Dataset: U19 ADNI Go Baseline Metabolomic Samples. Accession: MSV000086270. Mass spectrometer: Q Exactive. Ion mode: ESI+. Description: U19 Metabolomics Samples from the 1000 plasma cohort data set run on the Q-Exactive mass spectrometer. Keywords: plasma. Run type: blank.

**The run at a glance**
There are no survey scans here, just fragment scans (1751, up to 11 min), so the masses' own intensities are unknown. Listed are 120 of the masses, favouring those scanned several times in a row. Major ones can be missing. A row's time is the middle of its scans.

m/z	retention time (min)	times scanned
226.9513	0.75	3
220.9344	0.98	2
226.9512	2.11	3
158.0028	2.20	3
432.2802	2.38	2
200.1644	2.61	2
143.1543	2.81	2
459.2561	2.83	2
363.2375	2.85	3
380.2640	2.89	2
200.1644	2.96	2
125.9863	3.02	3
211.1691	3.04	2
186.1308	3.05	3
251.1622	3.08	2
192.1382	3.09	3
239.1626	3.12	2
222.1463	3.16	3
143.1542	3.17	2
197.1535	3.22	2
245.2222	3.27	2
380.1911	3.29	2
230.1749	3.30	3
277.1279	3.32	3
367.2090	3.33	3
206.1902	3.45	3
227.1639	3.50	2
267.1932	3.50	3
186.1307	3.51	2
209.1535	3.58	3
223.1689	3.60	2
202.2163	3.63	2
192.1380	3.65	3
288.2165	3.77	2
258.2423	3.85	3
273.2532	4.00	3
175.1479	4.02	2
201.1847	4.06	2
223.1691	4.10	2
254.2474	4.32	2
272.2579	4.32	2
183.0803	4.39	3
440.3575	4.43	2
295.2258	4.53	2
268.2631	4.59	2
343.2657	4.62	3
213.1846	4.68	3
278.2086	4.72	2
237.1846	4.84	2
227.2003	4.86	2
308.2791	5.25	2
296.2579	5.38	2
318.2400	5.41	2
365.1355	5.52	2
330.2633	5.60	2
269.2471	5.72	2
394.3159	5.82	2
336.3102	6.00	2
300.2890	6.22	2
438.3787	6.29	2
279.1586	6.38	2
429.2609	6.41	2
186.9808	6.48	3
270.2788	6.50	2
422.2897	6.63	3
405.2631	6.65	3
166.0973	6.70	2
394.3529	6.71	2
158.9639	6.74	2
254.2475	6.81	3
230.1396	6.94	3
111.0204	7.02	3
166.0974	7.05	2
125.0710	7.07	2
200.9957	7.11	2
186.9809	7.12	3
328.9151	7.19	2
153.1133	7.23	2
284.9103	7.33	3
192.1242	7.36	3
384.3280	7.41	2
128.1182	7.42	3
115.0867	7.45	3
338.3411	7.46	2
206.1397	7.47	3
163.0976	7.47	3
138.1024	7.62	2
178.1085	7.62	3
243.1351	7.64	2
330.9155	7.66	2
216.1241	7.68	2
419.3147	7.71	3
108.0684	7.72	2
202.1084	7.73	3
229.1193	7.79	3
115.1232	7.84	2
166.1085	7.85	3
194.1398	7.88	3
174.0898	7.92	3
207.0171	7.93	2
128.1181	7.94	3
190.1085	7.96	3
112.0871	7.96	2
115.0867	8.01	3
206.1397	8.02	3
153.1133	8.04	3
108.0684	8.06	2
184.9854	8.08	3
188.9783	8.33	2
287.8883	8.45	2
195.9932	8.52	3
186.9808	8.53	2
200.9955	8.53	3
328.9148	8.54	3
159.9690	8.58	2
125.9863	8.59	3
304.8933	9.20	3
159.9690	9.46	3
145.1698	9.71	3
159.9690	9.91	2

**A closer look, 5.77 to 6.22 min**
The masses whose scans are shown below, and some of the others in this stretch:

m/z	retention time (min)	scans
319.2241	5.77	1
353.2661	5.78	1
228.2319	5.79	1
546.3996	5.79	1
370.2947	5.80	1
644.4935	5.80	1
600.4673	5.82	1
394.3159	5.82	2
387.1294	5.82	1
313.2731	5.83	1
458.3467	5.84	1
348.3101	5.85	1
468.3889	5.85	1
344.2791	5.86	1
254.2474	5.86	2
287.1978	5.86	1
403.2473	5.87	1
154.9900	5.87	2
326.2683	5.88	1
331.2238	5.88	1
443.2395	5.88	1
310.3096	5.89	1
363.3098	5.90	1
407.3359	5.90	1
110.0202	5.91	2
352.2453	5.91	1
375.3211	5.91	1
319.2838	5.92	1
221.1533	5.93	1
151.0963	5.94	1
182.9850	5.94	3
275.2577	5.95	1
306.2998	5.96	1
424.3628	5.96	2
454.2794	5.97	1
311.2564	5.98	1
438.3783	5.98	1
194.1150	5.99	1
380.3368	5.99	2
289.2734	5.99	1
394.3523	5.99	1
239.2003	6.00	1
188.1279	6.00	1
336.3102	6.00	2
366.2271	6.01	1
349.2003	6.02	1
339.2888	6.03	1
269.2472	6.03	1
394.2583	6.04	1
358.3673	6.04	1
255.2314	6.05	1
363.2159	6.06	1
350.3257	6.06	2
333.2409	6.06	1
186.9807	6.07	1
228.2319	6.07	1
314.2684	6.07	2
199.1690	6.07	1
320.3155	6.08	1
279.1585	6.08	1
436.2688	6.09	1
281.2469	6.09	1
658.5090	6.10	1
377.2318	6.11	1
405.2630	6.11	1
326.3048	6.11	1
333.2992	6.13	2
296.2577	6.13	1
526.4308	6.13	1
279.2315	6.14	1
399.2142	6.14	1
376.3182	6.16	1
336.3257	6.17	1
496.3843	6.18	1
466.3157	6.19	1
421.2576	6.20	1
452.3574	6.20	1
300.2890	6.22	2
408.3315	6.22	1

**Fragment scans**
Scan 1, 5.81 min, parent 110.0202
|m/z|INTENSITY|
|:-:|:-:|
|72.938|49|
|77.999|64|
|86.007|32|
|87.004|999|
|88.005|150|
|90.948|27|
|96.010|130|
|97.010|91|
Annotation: Reads as inorganic or metal-containing ion. A better scan would help confirm this. (p = 0.89)

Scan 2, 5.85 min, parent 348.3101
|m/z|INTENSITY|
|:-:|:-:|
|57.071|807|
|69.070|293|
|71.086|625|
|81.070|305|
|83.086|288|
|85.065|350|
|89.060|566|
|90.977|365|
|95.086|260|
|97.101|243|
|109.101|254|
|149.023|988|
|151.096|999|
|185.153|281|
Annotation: Likely formula C19H38O4 ([M+NH4]+, ion C19H42NO4+). (p = 0.98).
Assigned peaks: 57.071: C4H9+ | 69.070: C5H9+ | 71.086: C5H11+ | 81.070: C6H9+ | 83.086: C6H11+ | 85.065: C5H9O+ | 95.086: C7H11+ | 97.101: C7H13+ | 109.101: C8H13+ | 151.096: C6H15O4+ | 185.153: C11H21O2+

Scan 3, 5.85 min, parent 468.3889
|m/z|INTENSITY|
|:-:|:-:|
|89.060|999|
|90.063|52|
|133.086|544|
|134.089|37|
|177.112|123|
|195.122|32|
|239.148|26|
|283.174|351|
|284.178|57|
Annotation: Likely formula C24H50O7 ([M+NH4]+, ion C24H54NO7+). (p = 0.84). Class: Organooxygen compounds.
Candidates for C24H50O7 [M+NH4]+, with the chance of each: Hexaethylene glycol monododecyl ether, CCCCCCCCCCCCOCCOCCOCCOCCOCCOCCO 38% | CCCCCCCCCCC(C)OCCOCCOCCOCCOCCOCCO (in silico) 5% | other 57%

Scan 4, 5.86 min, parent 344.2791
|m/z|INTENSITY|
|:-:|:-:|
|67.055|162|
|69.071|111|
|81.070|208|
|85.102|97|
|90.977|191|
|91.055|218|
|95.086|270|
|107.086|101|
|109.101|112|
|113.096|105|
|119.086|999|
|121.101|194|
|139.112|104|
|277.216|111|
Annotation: Likely formula C19H34O4 ([M+NH4]+, ion C19H38NO4+). (p = 0.94).
Assigned peaks: 67.055: C5H7+ | 69.071: C5H9+ | 81.070: C6H9+ | 85.102: C6H13+ | 91.055: C7H7+ | 95.086: C7H11+ | 107.086: C8H11+ | 109.101: C8H13+ | 113.096: C7H13O+ | 119.086: C9H11+ | 121.101: C9H13+ | 139.112: C9H15O+

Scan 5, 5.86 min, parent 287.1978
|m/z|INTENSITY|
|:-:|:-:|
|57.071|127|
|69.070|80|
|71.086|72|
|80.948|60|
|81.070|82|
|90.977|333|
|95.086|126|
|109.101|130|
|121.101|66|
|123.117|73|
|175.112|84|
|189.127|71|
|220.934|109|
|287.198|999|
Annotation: The ion is C17H28NaO2+. This ion alone may not settle the call. (p = 0.96).
Assigned peaks: 57.071: C4H9+ | 69.070: C5H9+ | 71.086: C5H11+ | 81.070: C6H9+ | 95.086: C7H11+ | 109.101: C8H13+ | 121.101: C9H13+ | 123.117: C9H15+ | 175.112: C12H15O+ | 189.127: C13H17O+ | 287.198: C17H28NaO2+ (precursor)

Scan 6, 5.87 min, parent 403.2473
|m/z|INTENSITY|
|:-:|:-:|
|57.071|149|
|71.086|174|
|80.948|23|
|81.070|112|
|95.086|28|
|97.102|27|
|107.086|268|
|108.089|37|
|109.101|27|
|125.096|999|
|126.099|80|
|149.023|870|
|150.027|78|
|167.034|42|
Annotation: Likely formula C24H34O5 ([M+H]+, ion C24H35O5+). (p = 0.86). Class: Benzene and substituted derivatives.
Assigned peaks: 57.071: C4H9+ | 71.086: C5H11+ | 81.070: C6H9+ | 107.086: C8H11+ | 125.096: C8H13O+ | 149.023: C8H5O3+ | 167.034: C8H7O4+

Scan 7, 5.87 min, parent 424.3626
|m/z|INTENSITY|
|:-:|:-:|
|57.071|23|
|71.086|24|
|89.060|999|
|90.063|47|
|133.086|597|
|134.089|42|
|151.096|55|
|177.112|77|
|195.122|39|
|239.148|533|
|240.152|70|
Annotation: Likely Laureth-5, CCCCCCCCCCCCOCCOCCOCCOCCOCCO or a close isomer (C22H46O6, [M+NH4]+). (p = 0.78). Class: Organooxygen compounds.
Assigned peaks: 151.096: C6H15O4+ | 239.148: C10H23O6+
Candidates for C22H46O6 [M+NH4]+, with the chance of each: Laureth-5, CCCCCCCCCCCCOCCOCCOCCOCCOCCO 49% | CCCCCCCCCCC(C)OCCOCCOCCOCCOCCO 17% | CCCCCCCCCC(CC)OCCOCCOCCOCCOCCO 9% | CCCCCCCC(CCCC)OCCOCCOCCOCCOCCO 4% | other 21%

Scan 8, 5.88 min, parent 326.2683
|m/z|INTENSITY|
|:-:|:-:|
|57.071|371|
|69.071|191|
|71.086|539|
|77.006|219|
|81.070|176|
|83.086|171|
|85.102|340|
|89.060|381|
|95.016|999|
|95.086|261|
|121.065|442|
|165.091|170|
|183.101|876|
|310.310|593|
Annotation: Likely formula C19H32O3 ([M+NH4]+, ion C19H36NO3+). (p = 0.81).
Assigned peaks: 57.071: C4H9+ | 69.071: C5H9+ | 71.086: C5H11+ | 81.070: C6H9+ | 83.086: C6H11+ | 85.102: C6H13+ | 95.086: C7H11+ | 121.065: C8H9O+ | 165.091: C10H13O2+ | 183.101: C10H15O3+

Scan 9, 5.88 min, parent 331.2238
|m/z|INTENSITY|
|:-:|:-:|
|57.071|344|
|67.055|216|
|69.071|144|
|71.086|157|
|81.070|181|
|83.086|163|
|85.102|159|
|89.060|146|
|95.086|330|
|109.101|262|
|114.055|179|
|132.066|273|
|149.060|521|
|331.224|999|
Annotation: Comes out with scan 8, and together they fit one molecule, C19H32O3, as [M+NH4]+ there and [M+Na]+ here. That would make the ion C19H32NaO3+.
Assigned peaks: 57.071: C4H9+ | 67.055: C5H7+ | 69.071: C5H9+ | 71.086: C5H11+ | 81.070: C6H9+ | 83.086: C6H11+ | 85.102: C6H13+ | 95.086: C7H11+ | 109.101: C8H13+ | 149.060: C9H9O2+ | 331.224: C19H32NaO3+ (precursor)

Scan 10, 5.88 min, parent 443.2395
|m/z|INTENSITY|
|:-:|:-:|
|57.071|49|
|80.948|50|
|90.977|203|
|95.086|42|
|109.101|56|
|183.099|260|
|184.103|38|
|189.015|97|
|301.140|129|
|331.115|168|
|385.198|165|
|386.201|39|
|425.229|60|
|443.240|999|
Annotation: Likely formula C24H36O6 ([M+Na]+, ion C24H36NaO6+).

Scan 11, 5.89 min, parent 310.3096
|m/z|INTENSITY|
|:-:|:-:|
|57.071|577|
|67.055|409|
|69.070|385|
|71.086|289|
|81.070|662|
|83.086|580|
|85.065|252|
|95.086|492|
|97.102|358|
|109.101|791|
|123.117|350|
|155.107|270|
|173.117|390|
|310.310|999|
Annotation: Tentatively the lipid FA 20:1 amide (C20H39NO, [M+H]+). A better scan would help confirm this. (p = 0.60).
Assigned peaks: 57.071: C4H9+ | 67.055: C5H7+ | 69.070: C5H9+ | 71.086: C5H11+ | 81.070: C6H9+ | 83.086: C6H11+ | 85.065: C5H9O+ | 95.086: C7H11+ | 97.102: C7H13+ | 109.101: C8H13+ | 123.117: C9H15+ | 310.310: C20H40NO+ (precursor)

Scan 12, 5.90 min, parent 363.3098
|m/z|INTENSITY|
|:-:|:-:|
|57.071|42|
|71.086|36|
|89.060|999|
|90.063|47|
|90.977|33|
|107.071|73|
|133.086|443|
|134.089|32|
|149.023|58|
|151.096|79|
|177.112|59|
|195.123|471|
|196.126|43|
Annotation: Likely formula C20H42O5 ([M+H]+, ion C20H43O5+). (p = 0.98). Class: Organooxygen compounds.
Assigned peaks: 57.071: C4H9+ | 107.071: C4H11O3+ | 151.096: C6H15O4+ | 195.123: C8H19O5+

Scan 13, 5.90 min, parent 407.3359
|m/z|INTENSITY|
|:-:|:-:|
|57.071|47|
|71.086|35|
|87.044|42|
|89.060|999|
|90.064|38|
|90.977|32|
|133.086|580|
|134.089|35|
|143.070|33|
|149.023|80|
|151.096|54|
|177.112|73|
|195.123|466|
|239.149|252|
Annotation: Appears at about the same time as scan 7, and the two masses fit one molecule, C22H46O6, as [M+NH4]+ there and [M+H]+ here. Tentative: Laureth-5 (C22H46O6, [M+H]+), CCCCCCCCCCCCOCCOCCOCCOCCOCCO, or a close isomer. Chain isomers are possible. Compound class: Organooxygen compounds.
Assigned peaks: 57.071: C4H9+ | 71.086: C5H11+ | 151.096: C6H15O4+ | 195.123: C8H19O5+ | 239.149: C10H23O6+

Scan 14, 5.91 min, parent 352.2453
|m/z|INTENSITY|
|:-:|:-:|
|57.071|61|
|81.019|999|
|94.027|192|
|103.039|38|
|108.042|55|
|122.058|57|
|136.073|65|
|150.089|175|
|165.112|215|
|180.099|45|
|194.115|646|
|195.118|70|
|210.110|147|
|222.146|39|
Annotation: Likely formula C18H35NO4 ([M+Na]+, ion C18H35NNaO4+). (p = 0.76).
Assigned peaks: 57.071: C4H9+ | 94.027: C3H5NNaO+ | 108.042: C4H7NNaO+ | 122.058: C5H9NNaO+ | 136.073: C6H11NNaO+ | 150.089: C7H13NNaO+ | 165.112: C7H17O4+ | 180.099: C8H15NNaO2+ | 194.115: C9H17NNaO2+ | 210.110: C9H17NNaO3+
Candidates for C18H35NO4 [M+Na]+, with the chance of each: CCCCCCCCC1OOC(CCCCCCCC(N)=O)O1 (in silico) 19% | other 81%

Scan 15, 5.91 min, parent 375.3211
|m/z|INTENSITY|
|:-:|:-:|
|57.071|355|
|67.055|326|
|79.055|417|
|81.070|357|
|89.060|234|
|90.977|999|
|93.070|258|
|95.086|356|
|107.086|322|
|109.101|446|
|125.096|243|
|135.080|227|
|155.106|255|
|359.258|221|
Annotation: Fragments with one fitting formula: 135.080 C9H11O+, 125.096 C8H13O+, 109.101 C8H13+, 107.086 C8H11+, 95.086 C7H11+, 93.070 C7H9+, 89.060 C4H9O2+, 81.070 C6H9+, 79.055 C6H7+. Often a marker: 89.060 (polyethylene glycol unit); isomers are possible.

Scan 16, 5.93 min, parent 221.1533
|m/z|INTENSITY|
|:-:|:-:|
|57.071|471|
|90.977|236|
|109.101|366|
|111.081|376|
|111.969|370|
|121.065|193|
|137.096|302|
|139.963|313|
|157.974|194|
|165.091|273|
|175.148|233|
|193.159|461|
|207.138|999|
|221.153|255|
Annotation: The ion is C14H21O2+. (p = 1.00).
Assigned peaks: 57.071: C4H9+ | 109.101: C8H13+ | 111.081: C7H11O+ | 121.065: C8H9O+ | 137.096: C9H13O+ (loss of C5H8O) | 165.091: C10H13O2+ (loss of C4H8) | 175.148: C13H19+ (loss of CH2O2) | 193.159: C13H21O+ (loss of CO) | 207.138: C13H19O2+ (loss of CH2) | 221.153: C14H21O2+ (precursor)
Candidates for C14H20O2 [M+H]+, with the chance of each: 2,6-Di-tert-butyl-1,4-benzoquinone, CC(C)(C)C1=CC(=O)C=C(C(C)(C)C)C1=O 17% | CC(C)(C)C1=CC(=O)C(C(C)(C)C)=CC1=O 4% | other 79%

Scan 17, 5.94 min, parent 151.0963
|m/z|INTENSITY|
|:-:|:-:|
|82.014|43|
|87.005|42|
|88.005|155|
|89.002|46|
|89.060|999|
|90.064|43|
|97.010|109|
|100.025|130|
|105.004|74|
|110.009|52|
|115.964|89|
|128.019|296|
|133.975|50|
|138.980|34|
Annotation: The ion is C6H15O4+. (p = 1.00). Class: Organooxygen compounds. May be an in-source fragment.
Assigned peaks: 89.060: C4H9O2+ (loss of C2H6O2)

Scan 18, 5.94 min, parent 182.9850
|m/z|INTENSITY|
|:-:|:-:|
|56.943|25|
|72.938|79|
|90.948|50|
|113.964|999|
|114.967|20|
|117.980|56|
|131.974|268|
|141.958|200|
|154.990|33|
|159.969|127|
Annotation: Reads as inorganic or metal-containing ion. (p = 0.80)

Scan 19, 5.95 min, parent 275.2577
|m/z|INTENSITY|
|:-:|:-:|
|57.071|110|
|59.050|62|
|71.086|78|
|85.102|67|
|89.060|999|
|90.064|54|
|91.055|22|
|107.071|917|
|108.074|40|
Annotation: Likely 2-(2-dodecoxyethoxy)ethanol, CCCCCCCCCCCCOCCOCCO or a close isomer (C16H34O3, [M+H]+). (p = 0.74). Class: Organooxygen compounds.
Assigned peaks: 57.071: C4H9+ | 59.050: C3H7O+ | 71.086: C5H11+ | 85.102: C6H13+ | 107.071: C4H11O3+

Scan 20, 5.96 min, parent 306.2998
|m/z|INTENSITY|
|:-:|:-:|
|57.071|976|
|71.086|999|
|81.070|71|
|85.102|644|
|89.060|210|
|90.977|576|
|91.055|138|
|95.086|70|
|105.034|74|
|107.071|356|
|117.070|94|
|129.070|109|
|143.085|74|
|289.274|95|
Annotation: Likely formula C17H36O3 ([M+NH4]+, ion C17H40NO3+). (p = 0.93).
Assigned peaks: 57.071: C4H9+ | 71.086: C5H11+ | 81.070: C6H9+ | 85.102: C6H13+ | 95.086: C7H11+ | 107.071: C4H11O3+ | 289.274: C17H37O3+ (loss of NH3)
Candidates for C17H36O3 [M+NH4]+, with the chance of each: 2-(2-tridecoxyethoxy)ethanol, CCCCCCCCCCCCCOCCOCCO 16% | other 84%

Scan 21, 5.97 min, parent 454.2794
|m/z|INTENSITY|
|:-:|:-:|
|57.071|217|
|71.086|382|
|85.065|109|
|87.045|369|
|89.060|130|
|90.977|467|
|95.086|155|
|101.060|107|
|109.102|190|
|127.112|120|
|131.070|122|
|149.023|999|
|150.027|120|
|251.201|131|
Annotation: Best ion formula, uncertain: C24H40NO7+. This ion alone may not settle the call. (p = 0.59).
Assigned peaks: 57.071: C4H9+ | 71.086: C5H11+ | 85.065: C5H9O+ | 87.045: C4H7O2+ | 95.086: C7H11+ | 101.060: C5H9O2+ | 109.102: C8H13+ | 127.112: C8H15O+ | 131.070: C6H11O3+ | 149.023: C8H5O3+ | 251.201: C16H27O2+

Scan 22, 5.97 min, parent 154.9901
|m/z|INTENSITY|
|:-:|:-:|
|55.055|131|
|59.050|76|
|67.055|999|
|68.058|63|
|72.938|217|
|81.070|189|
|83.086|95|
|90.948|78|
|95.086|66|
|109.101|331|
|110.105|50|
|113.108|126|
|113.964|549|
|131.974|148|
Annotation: Probably not a sample metabolite as such: iron adduct ion, FeC4H7N2O+. (p = 0.94)

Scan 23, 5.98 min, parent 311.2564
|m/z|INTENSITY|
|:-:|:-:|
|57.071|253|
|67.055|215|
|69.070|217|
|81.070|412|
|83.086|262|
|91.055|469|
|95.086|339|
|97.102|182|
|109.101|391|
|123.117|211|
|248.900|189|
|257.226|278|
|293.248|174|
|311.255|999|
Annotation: Elutes with scan 20, and the two masses fit one molecule, C17H36O3, as [M+NH4]+ there and [M+Na]+ here. Without that clue: Neutral losses: H2O to 293.248, 3 H2O to 257.226. Fragments with one fitting formula: 123.117 C9H15+, 109.101 C8H13+, 97.102 C7H13+, 95.086 C7H11+, 91.055 C7H7+, 83.086 C6H11+, 81.070 C6H9+, 69.070 C5H9+. Often a marker: 91.055 (benzyl or tropylium); isomers are possible.

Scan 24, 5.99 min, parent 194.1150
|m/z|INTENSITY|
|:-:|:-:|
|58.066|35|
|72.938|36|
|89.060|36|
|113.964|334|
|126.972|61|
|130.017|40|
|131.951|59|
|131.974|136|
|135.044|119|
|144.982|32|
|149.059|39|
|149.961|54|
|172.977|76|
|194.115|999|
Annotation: Reads as inorganic or metal-containing ion. A better scan would help confirm this. (p = 0.77)

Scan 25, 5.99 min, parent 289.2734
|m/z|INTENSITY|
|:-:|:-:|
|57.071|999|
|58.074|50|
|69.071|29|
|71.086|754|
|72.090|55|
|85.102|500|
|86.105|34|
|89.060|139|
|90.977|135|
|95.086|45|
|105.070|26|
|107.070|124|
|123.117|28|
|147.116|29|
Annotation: Comes out with scan 20, and the two masses fit one molecule, C17H36O3, as [M+NH4]+ there and [M+H]+ here. The ion is then C17H37O3+.
Assigned peaks: 57.071: C4H9+ | 71.086: C5H11+ | 85.102: C6H13+ | 95.086: C7H11+ | 107.070: C4H11O3+
Candidates for C17H36O3 [M+H]+, with the chance of each: 2-(2-tridecoxyethoxy)ethanol, CCCCCCCCCCCCCOCCOCCO 24% | 2-[2-(11-methyldodecoxy)ethoxy]ethanol, CC(C)CCCCCCCCCCOCCOCCO 3% | other 73%

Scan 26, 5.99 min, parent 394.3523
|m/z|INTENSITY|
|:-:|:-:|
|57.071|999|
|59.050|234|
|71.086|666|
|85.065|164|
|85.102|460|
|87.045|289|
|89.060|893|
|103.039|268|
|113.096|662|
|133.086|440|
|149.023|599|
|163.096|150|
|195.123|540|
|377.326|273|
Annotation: Tentatively 2-[2-[2-(2-tridecoxyethoxy)ethoxy]ethoxy]ethanol, CCCCCCCCCCCCCOCCOCCOCCOCCO or a related isomer (C21H44O5, [M+NH4]+). (p = 0.51). Class: Organooxygen compounds.
Assigned peaks: 57.071: C4H9+ | 59.050: C3H7O+ | 71.086: C5H11+ | 85.065: C5H9O+ | 85.102: C6H13+ | 87.045: C4H7O2+ | 103.039: C4H7O3+ | 113.096: C7H13O+ | 163.096: C7H15O4+ | 195.123: C8H19O5+ | 377.326: C21H45O5+ (loss of NH3)
Candidates for C21H44O5 [M+NH4]+, with the chance of each: 2-[2-[2-(2-tridecoxyethoxy)ethoxy]ethoxy]ethanol, CCCCCCCCCCCCCOCCOCCOCCOCCO 23% | 2-[2-[2-[2-(11-methyldodecoxy)ethoxy]ethoxy]ethoxy]ethanol, CC(C)CCCCCCCCCCOCCOCCOCCOCCO 6% | other 71%

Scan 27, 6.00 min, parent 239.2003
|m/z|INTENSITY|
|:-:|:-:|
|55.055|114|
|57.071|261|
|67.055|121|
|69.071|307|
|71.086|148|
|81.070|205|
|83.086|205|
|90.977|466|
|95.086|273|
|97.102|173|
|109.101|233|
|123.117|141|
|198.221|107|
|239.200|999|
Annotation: The ion is C15H27O2+. (p = 1.00).
Assigned peaks: 55.055: C4H7+ | 57.071: C4H9+ | 67.055: C5H7+ | 69.071: C5H9+ | 71.086: C5H11+ | 81.070: C6H9+ | 83.086: C6H11+ | 95.086: C7H11+ | 97.102: C7H13+ | 109.101: C8H13+ | 123.117: C9H15+ | 239.200: C15H27O2+ (precursor)

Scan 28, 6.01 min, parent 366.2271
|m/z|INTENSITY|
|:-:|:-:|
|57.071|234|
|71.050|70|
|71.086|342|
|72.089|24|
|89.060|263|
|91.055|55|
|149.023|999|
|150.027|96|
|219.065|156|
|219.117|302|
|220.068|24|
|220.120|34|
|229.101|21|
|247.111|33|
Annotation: Likely formula C20H28O5 ([M+NH4]+, ion C20H32NO5+). (p = 0.98). Class: Benzene and substituted derivatives.
Assigned peaks: 57.071: C4H9+ | 71.050: C4H7O+ | 71.086: C5H11+ | 91.055: C7H7+ | 149.023: C8H5O3+ | 219.117: C17H15+

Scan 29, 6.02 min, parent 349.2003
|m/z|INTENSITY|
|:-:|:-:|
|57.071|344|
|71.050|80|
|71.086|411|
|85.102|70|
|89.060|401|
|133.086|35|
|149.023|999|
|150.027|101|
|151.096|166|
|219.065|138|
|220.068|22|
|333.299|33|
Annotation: Elutes with scan 28, and together they fit one molecule, C20H28O5, as [M+NH4]+ there and [M+H]+ here. So this ion is probably C20H29O5+.
Assigned peaks: 57.071: C4H9+ | 71.050: C4H7O+ | 71.086: C5H11+ | 85.102: C6H13+ | 149.023: C8H5O3+ | 151.096: C6H15O4+ | 219.065: C12H11O4+

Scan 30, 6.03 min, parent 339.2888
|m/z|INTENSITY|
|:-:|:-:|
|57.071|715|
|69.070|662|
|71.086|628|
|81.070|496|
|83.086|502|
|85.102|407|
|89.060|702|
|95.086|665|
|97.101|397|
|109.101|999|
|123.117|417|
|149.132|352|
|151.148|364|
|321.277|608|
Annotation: Likely formula C21H38O3 ([M+H]+, ion C21H39O3+). (p = 0.84).
Assigned peaks: 57.071: C4H9+ | 69.070: C5H9+ | 71.086: C5H11+ | 81.070: C6H9+ | 83.086: C6H11+ | 85.102: C6H13+ | 95.086: C7H11+ | 97.101: C7H13+ | 109.101: C8H13+ | 123.117: C9H15+ | 149.132: C11H17+ | 151.148: C11H19+

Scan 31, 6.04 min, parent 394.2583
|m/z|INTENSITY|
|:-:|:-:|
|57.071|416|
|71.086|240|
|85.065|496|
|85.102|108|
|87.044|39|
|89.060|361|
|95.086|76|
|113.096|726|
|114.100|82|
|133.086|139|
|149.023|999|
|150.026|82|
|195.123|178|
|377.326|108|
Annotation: Likely formula C22H32O5 ([M+NH4]+, ion C22H36NO5+). (p = 0.82).
Assigned peaks: 57.071: C4H9+ | 71.086: C5H11+ | 85.065: C5H9O+ | 85.102: C6H13+ | 95.086: C7H11+ | 113.096: C7H13O+ | 149.023: C8H5O3+ | 195.123: C8H19O5+

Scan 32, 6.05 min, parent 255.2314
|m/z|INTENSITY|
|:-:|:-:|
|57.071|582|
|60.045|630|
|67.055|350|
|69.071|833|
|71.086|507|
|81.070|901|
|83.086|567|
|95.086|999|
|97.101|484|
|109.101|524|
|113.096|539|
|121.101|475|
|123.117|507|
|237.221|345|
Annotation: The ion is C16H31O2+. (p = 1.00).
Assigned peaks: 57.071: C4H9+ | 67.055: C5H7+ | 69.071: C5H9+ | 71.086: C5H11+ | 81.070: C6H9+ | 83.086: C6H11+ | 95.086: C7H11+ | 97.101: C7H13+ | 109.101: C8H13+ | 113.096: C7H13O+ | 121.101: C9H13+ | 123.117: C9H15+ | 237.221: C16H29O+ (loss of H2O)

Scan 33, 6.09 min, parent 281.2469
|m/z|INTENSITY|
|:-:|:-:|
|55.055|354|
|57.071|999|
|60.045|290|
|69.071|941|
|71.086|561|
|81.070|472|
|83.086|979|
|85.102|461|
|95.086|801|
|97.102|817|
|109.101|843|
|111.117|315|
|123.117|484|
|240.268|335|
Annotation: The ion is C18H33O2+. (p = 1.00).
Assigned peaks: 55.055: C4H7+ | 57.071: C4H9+ | 69.071: C5H9+ | 71.086: C5H11+ | 81.070: C6H9+ | 83.086: C6H11+ | 85.102: C6H13+ | 95.086: C7H11+ | 97.102: C7H13+ | 109.101: C8H13+ | 111.117: C8H15+ | 123.117: C9H15+

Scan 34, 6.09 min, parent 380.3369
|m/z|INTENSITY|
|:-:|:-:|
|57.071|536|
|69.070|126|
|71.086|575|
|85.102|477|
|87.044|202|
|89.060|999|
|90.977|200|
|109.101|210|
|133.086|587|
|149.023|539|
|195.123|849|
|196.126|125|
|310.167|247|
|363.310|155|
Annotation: Likely 3,6,9,12-Tetraoxatetracosan-1-ol, CCCCCCCCCCCCOCCOCCOCCOCCO or a close isomer (C20H42O5, [M+NH4]+). (p = 0.73). Class: Organooxygen compounds.
Assigned peaks: 57.071: C4H9+ | 69.070: C5H9+ | 71.086: C5H11+ | 85.102: C6H13+ | 87.044: C4H7O2+ | 109.101: C8H13+ | 195.123: C8H19O5+ | 363.310: C20H43O5+ (loss of NH3)

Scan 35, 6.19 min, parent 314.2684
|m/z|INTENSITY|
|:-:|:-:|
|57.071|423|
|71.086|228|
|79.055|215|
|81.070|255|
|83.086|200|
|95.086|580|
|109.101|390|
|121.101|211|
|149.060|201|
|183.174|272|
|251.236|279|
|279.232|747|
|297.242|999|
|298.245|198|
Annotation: Likely formula C18H32O3 ([M+NH4]+, ion C18H36NO3+). (p = 0.87).
Assigned peaks: 57.071: C4H9+ | 71.086: C5H11+ | 79.055: C6H7+ | 81.070: C6H9+ | 83.086: C6H11+ | 95.086: C7H11+ | 109.101: C8H13+ | 121.101: C9H13+ | 183.174: C12H23O+ | 279.232: C18H31O2+ (loss of H2O + NH3)

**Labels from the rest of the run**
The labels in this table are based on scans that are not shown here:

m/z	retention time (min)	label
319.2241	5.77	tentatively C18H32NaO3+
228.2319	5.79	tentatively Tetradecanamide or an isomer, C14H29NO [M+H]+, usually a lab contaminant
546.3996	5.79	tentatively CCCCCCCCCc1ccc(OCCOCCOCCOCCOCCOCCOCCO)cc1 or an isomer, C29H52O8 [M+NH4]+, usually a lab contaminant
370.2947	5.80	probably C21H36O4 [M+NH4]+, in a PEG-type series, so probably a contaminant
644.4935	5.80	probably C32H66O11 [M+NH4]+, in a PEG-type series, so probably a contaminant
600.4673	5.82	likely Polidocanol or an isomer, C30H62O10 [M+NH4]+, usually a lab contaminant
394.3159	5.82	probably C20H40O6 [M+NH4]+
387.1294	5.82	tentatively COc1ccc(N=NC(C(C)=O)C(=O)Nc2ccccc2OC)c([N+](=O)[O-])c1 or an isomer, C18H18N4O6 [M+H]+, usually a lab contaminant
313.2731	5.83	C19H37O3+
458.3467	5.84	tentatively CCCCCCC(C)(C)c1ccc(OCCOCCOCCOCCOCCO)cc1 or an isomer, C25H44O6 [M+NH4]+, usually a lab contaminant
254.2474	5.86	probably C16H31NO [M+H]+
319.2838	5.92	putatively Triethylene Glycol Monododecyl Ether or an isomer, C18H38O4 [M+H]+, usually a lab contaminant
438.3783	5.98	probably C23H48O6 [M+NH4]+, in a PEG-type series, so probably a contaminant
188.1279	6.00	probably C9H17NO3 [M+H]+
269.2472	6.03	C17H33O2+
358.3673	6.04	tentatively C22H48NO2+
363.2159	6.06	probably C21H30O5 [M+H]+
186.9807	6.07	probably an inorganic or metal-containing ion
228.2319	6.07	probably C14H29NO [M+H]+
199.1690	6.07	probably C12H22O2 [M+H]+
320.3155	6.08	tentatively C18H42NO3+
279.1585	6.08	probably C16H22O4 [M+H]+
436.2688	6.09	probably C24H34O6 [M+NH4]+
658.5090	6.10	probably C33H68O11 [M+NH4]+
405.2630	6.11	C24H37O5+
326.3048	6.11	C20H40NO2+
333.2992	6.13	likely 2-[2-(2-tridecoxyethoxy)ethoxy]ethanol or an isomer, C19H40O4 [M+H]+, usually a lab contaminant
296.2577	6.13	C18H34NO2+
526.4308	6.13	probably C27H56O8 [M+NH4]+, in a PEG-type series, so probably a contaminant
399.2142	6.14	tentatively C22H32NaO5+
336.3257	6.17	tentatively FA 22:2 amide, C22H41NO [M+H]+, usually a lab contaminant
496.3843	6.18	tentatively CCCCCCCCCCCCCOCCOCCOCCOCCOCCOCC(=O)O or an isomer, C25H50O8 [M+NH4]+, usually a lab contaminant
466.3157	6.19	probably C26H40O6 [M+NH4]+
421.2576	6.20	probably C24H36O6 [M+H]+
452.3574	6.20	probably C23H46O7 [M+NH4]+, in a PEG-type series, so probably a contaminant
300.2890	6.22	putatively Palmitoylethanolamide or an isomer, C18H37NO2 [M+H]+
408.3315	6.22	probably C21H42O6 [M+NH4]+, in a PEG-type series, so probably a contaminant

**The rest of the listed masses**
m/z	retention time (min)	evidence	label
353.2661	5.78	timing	probably [M+Na]+ of the molecule that gives 348.3101 (C19H38O4)
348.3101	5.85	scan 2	probably C19H38O4 [M+NH4]+
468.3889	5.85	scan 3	probably C24H50O7 [M+NH4]+, in a PEG-type series, so probably a contaminant
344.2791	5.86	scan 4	probably C19H34O4 [M+NH4]+
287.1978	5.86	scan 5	probably C17H28NaO2+
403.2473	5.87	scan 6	probably C24H34O5 [M+H]+
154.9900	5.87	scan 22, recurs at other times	probably an iron adduct ion (perhaps background, or a peak's tail)
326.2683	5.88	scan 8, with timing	probably [M+NH4]+ of the molecule that gives 331.2238 (C19H32O3)
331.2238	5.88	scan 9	probably C19H32O3 [M+Na]+
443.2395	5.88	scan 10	probably C24H36O6 [M+Na]+
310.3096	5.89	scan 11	tentatively FA 20:1 amide, C20H39NO [M+H]+
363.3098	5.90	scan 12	probably C20H42O5 [M+H]+
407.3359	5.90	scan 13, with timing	probably [M+H]+ of the molecule that gives 424.3628 (likely Laureth-5 or an isomer), usually a lab contaminant
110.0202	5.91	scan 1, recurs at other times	probably an inorganic or metal-containing ion (perhaps background, or a peak's tail)
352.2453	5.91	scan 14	probably C18H35NO4 [M+Na]+
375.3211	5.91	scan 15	no label
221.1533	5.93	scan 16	C14H21O2+
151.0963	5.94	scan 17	C6H15O4+
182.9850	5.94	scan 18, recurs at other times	probably an inorganic or metal-containing ion (perhaps background, or a peak's tail)
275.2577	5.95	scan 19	likely 2-(2-dodecoxyethoxy)ethanol or an isomer, C16H34O3 [M+H]+, usually a lab contaminant
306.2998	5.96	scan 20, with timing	probably [M+NH4]+ of the molecule that gives 289.2734 (C17H36O3)
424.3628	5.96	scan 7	likely Laureth-5 or an isomer, C22H46O6 [M+NH4]+, usually a lab contaminant
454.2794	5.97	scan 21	tentatively C24H40NO7+
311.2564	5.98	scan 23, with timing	probably [M+Na]+ of the molecule that gives 289.2734 (C17H36O3)
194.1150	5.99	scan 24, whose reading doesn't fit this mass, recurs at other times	no label (perhaps background, or a peak's tail)
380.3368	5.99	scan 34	likely 3,6,9,12-Tetraoxatetracosan-1-ol or an isomer, C20H42O5 [M+NH4]+, usually a lab contaminant
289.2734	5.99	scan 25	probably C17H36O3 [M+H]+
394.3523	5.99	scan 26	tentatively 2-[2-[2-(2-tridecoxyethoxy)ethoxy]ethoxy]ethanol or an isomer, C21H44O5 [M+NH4]+, usually a lab contaminant
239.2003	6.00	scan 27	C15H27O2+
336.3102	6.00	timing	probably [M+NH4]+ of the molecule that gives 319.2838 (putatively Triethylene Glycol Monododecyl Ether or an isomer), usually a lab contaminant
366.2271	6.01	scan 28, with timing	probably [M+NH4]+ of the molecule that gives 349.2003 (C20H28O5)
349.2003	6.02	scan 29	probably C20H28O5 [M+H]+
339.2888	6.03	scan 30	probably C21H38O3 [M+H]+
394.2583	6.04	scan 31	probably C22H32O5 [M+NH4]+
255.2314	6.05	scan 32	C16H31O2+
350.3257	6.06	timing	probably [M+NH4]+ of the molecule that gives 333.2992 (likely 2-[2-(2-tridecoxyethoxy)ethoxy]ethanol or an isomer), usually a lab contaminant
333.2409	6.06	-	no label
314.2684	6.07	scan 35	probably C18H32O3 [M+NH4]+
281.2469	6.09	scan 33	C18H33O2+
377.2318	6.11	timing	probably [M+H]+ of the molecule that gives 394.2583 (C22H32O5)
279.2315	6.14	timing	probably [M+H-H2O]+ of the molecule that gives 314.2684 (C18H32O3)
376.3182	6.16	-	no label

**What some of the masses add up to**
- At 5.85 min, 2 masses probably come from one molecule, C19H38O4: 348.3101 [M+NH4]+ and 353.2661 [M+Na]+.
- At 5.88 min, 2 masses probably come from one molecule, C19H32O3: 331.2238 [M+Na]+ and 326.2683 [M+NH4]+.
- At 5.92 min, 2 masses probably come from one molecule, putatively Triethylene Glycol Monododecyl Ether or an isomer (C18H38O4), usually a lab contaminant: 319.2838 [M+H]+ and 336.3102 [M+NH4]+.
- At 5.96 min, 2 masses probably come from one molecule, likely Laureth-5 or an isomer (C22H46O6), usually a lab contaminant: 424.3628 [M+NH4]+ and 407.3359 [M+H]+.
- At 5.99 min, 3 masses probably come from one molecule, C17H36O3: 289.2734 [M+H]+, 311.2564 [M+Na]+ and 306.2998 [M+NH4]+.
- At 6.02 min, 2 masses probably come from one molecule, C20H28O5: 349.2003 [M+H]+ and 366.2271 [M+NH4]+.
- At 6.04 min, 2 masses probably come from one molecule, C22H32O5: 394.2583 [M+NH4]+ and 377.2318 [M+H]+.
- At 6.07 min, 2 masses probably come from one molecule, C18H32O3: 314.2684 [M+NH4]+ and 279.2315 [M+H-H2O]+.
- At 6.13 min, 2 masses probably come from one molecule, likely 2-[2-(2-tridecoxyethoxy)ethoxy]ethanol or an isomer (C19H40O4), usually a lab contaminant: 333.2992 [M+H]+ and 350.3257 [M+NH4]+.